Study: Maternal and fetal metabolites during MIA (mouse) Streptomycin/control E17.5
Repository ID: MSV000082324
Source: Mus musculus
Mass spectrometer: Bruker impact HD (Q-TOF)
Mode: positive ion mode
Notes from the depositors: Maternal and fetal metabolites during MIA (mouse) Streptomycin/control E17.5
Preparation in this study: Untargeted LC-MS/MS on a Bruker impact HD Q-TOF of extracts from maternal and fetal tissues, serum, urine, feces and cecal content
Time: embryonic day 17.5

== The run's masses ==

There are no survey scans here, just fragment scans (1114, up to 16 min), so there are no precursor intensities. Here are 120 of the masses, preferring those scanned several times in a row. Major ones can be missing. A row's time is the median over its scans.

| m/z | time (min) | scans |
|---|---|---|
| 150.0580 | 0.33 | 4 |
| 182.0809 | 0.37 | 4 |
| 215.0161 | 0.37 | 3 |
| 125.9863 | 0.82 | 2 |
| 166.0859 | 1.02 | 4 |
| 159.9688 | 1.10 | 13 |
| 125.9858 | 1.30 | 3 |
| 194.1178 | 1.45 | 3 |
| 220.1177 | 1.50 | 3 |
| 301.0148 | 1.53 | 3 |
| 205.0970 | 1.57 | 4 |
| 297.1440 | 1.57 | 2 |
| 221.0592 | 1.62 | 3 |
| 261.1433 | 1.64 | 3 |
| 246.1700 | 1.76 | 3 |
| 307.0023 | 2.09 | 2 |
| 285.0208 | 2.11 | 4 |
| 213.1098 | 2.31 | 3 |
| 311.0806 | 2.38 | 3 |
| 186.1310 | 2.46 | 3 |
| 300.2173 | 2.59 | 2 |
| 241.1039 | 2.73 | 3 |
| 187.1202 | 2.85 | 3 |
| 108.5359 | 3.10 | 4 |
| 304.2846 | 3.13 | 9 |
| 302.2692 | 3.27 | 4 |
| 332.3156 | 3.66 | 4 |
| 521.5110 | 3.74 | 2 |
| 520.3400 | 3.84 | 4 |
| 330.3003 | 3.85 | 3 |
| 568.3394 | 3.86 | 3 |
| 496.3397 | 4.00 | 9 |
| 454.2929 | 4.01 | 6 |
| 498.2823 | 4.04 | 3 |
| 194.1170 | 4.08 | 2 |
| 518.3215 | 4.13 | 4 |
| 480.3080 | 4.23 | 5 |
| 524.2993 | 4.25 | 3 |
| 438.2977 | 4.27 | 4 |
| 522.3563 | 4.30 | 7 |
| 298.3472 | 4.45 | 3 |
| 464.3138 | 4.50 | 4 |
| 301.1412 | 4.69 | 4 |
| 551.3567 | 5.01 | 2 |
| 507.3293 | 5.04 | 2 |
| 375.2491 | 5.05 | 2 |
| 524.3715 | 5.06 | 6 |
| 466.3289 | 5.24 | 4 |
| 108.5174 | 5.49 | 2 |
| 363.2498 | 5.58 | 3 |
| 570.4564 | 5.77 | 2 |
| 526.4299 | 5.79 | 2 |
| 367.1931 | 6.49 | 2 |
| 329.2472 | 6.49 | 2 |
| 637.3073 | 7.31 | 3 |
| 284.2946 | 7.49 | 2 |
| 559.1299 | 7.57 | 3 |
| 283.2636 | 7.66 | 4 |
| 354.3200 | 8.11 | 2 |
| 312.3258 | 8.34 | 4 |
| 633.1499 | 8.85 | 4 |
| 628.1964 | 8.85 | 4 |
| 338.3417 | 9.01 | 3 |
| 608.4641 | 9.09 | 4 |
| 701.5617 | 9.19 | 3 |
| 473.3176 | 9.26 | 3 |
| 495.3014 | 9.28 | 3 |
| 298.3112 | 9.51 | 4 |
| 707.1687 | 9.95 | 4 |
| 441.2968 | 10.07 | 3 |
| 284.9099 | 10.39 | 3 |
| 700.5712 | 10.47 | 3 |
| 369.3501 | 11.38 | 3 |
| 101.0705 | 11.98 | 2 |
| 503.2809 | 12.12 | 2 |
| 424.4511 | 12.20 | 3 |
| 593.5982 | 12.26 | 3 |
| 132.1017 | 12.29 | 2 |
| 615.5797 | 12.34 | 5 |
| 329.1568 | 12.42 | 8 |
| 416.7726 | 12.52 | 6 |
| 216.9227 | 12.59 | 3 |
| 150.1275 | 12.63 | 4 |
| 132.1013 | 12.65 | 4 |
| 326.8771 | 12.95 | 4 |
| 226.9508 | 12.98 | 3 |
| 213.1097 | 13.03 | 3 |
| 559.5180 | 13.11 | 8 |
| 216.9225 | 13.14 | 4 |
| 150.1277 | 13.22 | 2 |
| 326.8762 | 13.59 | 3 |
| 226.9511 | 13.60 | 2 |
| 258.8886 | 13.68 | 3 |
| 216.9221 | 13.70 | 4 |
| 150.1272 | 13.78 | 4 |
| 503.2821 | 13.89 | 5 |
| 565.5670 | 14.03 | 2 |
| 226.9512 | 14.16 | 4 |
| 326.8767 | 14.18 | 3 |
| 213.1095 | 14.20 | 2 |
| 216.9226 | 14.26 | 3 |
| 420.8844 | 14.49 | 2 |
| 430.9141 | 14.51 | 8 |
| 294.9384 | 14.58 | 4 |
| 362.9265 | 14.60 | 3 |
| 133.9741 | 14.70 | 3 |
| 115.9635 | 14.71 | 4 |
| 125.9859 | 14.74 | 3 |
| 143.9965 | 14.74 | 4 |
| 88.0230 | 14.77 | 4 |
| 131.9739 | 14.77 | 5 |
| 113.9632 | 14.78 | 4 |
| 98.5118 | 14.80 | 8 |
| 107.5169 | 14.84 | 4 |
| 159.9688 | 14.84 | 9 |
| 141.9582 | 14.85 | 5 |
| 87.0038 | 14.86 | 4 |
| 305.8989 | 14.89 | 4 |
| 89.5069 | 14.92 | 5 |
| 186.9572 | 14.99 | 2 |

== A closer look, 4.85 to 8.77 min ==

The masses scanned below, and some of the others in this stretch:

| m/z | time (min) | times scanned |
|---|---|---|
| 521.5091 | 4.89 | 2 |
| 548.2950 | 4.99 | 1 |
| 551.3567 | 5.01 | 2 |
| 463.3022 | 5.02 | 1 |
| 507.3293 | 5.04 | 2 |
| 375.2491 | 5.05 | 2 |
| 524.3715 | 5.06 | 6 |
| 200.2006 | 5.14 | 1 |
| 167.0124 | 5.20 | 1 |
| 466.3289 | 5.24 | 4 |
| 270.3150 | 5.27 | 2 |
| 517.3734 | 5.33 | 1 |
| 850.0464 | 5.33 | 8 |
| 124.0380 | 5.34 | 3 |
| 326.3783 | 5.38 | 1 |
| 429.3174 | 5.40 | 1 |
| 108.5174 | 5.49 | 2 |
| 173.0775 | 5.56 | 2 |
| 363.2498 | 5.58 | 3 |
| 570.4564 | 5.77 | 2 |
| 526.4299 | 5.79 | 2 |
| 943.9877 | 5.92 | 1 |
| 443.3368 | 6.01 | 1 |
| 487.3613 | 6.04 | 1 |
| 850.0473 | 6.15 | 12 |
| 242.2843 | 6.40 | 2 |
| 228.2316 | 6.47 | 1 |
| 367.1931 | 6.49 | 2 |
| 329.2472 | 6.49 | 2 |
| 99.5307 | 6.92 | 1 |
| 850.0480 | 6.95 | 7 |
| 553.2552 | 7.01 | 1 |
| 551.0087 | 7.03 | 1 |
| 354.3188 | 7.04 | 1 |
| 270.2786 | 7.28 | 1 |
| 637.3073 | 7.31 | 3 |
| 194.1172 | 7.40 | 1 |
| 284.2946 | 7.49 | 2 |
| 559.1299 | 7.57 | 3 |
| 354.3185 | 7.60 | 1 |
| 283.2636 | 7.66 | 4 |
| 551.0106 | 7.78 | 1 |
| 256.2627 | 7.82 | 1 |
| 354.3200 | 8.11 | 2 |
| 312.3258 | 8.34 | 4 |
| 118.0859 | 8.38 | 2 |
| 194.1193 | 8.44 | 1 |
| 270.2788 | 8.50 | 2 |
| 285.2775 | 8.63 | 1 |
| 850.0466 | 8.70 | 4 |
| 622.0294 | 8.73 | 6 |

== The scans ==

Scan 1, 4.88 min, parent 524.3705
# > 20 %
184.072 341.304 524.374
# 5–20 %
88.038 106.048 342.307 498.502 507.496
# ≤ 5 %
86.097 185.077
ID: Ion formula C26H55NO7P+; adduct and structure open.
Peaks: 524.374: C26H55NO7P+ (precursor); 341.304: C21H41O3+; 88.038: C3H6NO2+; 86.097: C5H12N+

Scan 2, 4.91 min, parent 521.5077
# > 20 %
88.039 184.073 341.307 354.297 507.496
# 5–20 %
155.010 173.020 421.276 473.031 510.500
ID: No annotation.

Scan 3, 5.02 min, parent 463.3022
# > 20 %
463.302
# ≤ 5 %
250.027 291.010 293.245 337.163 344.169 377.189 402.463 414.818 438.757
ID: Ion formula C25H44NaO6+; adduct and structure open. This ion alone may not settle the call.

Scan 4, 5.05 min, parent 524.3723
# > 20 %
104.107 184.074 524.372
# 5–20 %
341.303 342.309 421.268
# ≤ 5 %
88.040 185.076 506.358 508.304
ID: Lipid: LPC 18:0 (C26H54NO7P, [M+H]+).
Peaks: 524.372: C26H55NO7P+ (precursor); 506.358: C26H53NO6P+ (loss of H2O); 341.303: C21H41O3+; 184.074: C5H15NO4P+; 104.107: C5H14NO+; 88.040: C3H6NO2+

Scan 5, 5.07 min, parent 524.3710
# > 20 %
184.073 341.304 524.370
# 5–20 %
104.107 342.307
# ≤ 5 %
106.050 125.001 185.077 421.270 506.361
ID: lysophosphatidylcholine; LPC 18:0; C26H54NO7P; [M+H]+.
Peaks: 524.370: C26H55NO7P+ (precursor); 506.361: C26H53NO6P+ (loss of H2O); 421.270: C21H42O6P+; 341.304: C21H41O3+; 184.073: C5H15NO4P+; 125.001: C2H6O4P+; 106.050: C3H8NO3+; 104.107: C5H14NO+

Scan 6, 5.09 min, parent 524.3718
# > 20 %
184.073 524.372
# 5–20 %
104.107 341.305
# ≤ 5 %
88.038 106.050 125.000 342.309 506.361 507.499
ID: lysophosphatidylcholine; LPC 18:0; C26H54NO7P; [M+H]+. The spectrum gives chain length, not branching or attachment site.
Peaks: 524.372: C26H55NO7P+ (precursor); 506.361: C26H53NO6P+ (loss of H2O); 341.305: C21H41O3+; 184.073: C5H15NO4P+; 125.000: C2H6O4P+; 106.050: C3H8NO3+; 104.107: C5H14NO+

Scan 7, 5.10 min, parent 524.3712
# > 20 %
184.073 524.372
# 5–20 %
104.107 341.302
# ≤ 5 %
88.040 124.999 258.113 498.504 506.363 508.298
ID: Level 3: LPC 18:0 | C26H54NO7P | [M+H]+.
Peaks: 524.372: C26H55NO7P+ (precursor); 506.363: C26H53NO6P+ (loss of H2O); 184.073: C5H15NO4P+; 124.999: C2H6O4P+; 104.107: C5H14NO+; 88.040: C3H6NO2+

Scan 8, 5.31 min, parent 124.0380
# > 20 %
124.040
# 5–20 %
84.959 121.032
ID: Tentative composition C6H6NO2+.

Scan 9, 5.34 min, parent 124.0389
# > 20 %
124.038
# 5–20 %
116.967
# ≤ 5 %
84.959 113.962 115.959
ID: Tentative composition C6H6NO2+. A better scan would help confirm this.

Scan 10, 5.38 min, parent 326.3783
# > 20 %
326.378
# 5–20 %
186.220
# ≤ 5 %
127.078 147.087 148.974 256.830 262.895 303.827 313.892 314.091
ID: Tentative composition C22H48N+.

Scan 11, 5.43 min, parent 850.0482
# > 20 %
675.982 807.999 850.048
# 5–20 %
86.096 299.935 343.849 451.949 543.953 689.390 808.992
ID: Precursor loses C3H6 to 807.999.

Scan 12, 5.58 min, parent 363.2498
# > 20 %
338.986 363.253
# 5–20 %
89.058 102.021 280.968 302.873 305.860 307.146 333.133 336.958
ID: Tentative composition C20H36NaO4+. This ion alone may not settle the call. Some main peaks are unassigned, so the spectrum may be mixed.

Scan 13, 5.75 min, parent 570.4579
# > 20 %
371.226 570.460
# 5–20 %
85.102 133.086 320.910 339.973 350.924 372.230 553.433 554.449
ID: Precursor loses NH3 to 553.433.

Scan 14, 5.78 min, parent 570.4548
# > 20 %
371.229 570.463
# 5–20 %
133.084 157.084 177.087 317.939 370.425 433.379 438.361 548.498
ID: Unknown.

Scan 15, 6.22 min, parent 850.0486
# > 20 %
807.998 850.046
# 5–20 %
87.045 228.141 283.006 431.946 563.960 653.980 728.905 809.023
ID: Precursor loses C3H6 to 807.998.

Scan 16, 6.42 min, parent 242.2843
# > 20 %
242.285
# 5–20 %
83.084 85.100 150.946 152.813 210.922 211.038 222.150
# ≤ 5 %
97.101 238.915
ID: Ion formula C16H36N+; adduct and structure open.

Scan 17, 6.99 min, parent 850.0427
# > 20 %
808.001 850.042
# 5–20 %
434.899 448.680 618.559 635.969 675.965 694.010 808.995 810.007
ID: Precursor loses C3H6 to 808.001.

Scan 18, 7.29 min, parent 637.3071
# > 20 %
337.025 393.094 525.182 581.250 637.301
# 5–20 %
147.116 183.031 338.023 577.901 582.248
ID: Tentative composition C23H46N6NaO13+. A better scan would help confirm this.
Candidates for C23H46N6O13 [M+Na]+, with the chance of each: Neomycin, NCC1OC(OC2C(CO)OC(OC3C(O)C(N)CC(N)C3OC3OC(CN)C(O)C(O)C3N)C2O)C(N)C(O)C1O (0.18); something else (0.82)
Peaks: 637.301: C23H46N6NaO13+ (precursor); 147.116: C11H15+

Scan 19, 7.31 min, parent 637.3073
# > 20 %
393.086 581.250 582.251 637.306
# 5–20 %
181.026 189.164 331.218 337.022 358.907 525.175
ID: Tentative composition C23H46N6NaO13+. A better scan would help confirm this.
Candidates for C23H46N6O13 [M+Na]+, with the chance of each: Neomycin, NCC1OC(OC2C(CO)OC(OC3C(O)C(N)CC(N)C3OC3OC(CN)C(O)C(O)C3N)C2O)C(N)C(O)C1O (0.18); something else (0.82)
Peaks: 637.306: C23H46N6NaO13+ (precursor); 525.175: C15H30N6NaO13+; 189.164: C14H21+

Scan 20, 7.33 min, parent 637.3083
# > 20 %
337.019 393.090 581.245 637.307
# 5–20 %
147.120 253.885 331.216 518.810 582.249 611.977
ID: Tentative composition C23H46N6NaO13+. A better scan would help confirm this.

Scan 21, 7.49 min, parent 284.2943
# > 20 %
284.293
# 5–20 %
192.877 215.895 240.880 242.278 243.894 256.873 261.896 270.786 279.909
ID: Tentative composition C18H38NO+. A better scan would help confirm this. Some main peaks are unassigned, so the spectrum may be mixed.

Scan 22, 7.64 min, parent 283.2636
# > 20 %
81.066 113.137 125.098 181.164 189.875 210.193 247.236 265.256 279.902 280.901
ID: Ion formula C18H35O2+; adduct and structure open. Some main peaks are unassigned, so the spectrum may be mixed.

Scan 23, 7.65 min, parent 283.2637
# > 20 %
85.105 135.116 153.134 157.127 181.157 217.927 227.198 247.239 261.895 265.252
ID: Ion formula C18H35O2+; adduct and structure open. Some main peaks are unassigned, so the spectrum may be mixed.

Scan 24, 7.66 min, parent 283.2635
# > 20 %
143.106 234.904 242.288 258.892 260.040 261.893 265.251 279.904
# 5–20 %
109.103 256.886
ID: A weak lead: FA 18:1, C18H34O2, [M+H]+. Some main peaks are unassigned, so the spectrum may be mixed.

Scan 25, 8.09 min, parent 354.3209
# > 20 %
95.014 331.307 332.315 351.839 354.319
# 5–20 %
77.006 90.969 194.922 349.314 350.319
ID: No confident match or formula.

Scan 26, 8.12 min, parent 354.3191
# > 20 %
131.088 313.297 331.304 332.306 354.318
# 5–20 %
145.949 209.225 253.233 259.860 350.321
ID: Not annotated.

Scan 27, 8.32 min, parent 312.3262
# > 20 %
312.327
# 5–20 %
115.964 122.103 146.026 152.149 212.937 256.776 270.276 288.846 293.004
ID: Tentative composition C20H42NO+. A better scan would help confirm this.

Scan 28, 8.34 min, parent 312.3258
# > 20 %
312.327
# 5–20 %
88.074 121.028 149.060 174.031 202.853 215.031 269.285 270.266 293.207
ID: Tentative composition C20H42NO+. A better scan would help confirm this.

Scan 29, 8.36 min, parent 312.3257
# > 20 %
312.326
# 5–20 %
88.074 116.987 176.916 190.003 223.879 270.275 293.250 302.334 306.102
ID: Tentative composition C20H42NO+. A better scan would help confirm this.

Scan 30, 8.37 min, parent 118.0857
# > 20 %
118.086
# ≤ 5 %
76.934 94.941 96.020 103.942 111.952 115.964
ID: Tentative composition C5H12NO2+. A better scan would help confirm this.

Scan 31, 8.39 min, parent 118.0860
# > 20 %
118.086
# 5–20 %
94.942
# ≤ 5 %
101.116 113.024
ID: Tentative composition C5H12NO2+.

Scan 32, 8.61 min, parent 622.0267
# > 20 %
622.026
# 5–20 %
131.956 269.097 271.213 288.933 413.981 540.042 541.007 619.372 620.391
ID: Not annotated.

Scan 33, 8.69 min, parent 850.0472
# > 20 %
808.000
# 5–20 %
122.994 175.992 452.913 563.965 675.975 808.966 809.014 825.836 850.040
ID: Precursor loses C3H6 to 808.000.

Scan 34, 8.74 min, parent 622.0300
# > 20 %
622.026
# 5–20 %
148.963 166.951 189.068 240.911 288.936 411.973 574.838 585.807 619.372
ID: Unknown.

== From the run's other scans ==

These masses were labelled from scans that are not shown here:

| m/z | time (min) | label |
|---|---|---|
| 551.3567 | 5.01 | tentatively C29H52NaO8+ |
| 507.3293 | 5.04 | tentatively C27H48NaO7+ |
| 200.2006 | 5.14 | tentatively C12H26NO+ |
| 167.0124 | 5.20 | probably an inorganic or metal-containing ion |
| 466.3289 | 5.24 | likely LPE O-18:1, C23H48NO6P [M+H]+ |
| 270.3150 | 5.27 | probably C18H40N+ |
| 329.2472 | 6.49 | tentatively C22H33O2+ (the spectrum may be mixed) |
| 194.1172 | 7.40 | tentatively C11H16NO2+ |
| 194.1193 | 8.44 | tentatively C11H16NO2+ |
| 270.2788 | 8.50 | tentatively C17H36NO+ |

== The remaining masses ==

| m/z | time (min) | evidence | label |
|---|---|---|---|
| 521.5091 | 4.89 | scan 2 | unassigned |
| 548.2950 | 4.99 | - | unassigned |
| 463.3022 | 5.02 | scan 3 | probably C25H44NaO6+ |
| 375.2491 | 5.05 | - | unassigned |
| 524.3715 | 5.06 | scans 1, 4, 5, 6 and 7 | LPC 18:0, C26H54NO7P [M+H]+ |
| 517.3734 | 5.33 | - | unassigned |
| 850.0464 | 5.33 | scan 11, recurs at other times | unassigned (perhaps background, or a peak's tail) |
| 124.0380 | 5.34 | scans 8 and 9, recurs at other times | tentatively C6H6NO2+ (perhaps background, or a peak's tail) |
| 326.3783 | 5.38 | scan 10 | tentatively C22H48N+ |
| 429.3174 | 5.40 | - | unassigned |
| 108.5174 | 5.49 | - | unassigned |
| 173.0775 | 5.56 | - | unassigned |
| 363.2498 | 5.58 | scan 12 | tentatively C20H36NaO4+ (the spectrum may be mixed) |
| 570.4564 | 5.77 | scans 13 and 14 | unassigned |
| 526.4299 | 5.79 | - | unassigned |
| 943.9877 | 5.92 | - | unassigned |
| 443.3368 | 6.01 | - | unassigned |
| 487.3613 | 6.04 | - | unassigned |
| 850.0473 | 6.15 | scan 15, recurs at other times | unassigned (perhaps background, or a peak's tail) |
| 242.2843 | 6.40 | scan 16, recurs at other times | probably C16H36N+ (perhaps background, or a peak's tail) |
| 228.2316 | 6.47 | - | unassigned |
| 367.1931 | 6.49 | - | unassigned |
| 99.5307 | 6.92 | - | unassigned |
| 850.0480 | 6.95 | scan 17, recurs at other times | unassigned (perhaps background, or a peak's tail) |
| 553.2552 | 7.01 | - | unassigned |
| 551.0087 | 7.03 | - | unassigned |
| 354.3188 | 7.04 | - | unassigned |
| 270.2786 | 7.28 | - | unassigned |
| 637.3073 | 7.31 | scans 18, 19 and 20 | tentatively C23H46N6NaO13+ |
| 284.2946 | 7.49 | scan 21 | tentatively C18H38NO+ (the spectrum may be mixed) |
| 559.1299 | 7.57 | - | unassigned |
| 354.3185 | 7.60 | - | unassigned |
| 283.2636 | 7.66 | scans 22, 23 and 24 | tentatively FA 18:1, C18H34O2 [M+H]+ (the spectrum may be mixed) |
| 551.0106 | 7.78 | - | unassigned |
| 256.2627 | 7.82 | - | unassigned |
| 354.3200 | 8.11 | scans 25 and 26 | unassigned |
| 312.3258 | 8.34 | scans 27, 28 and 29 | tentatively C20H42NO+ |
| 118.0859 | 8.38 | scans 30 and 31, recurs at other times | tentatively C5H12NO2+ (perhaps background, or a peak's tail) |
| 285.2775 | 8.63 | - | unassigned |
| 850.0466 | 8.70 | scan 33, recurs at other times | unassigned (perhaps background, or a peak's tail) |
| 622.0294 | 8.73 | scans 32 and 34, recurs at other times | unassigned (perhaps background, or a peak's tail) |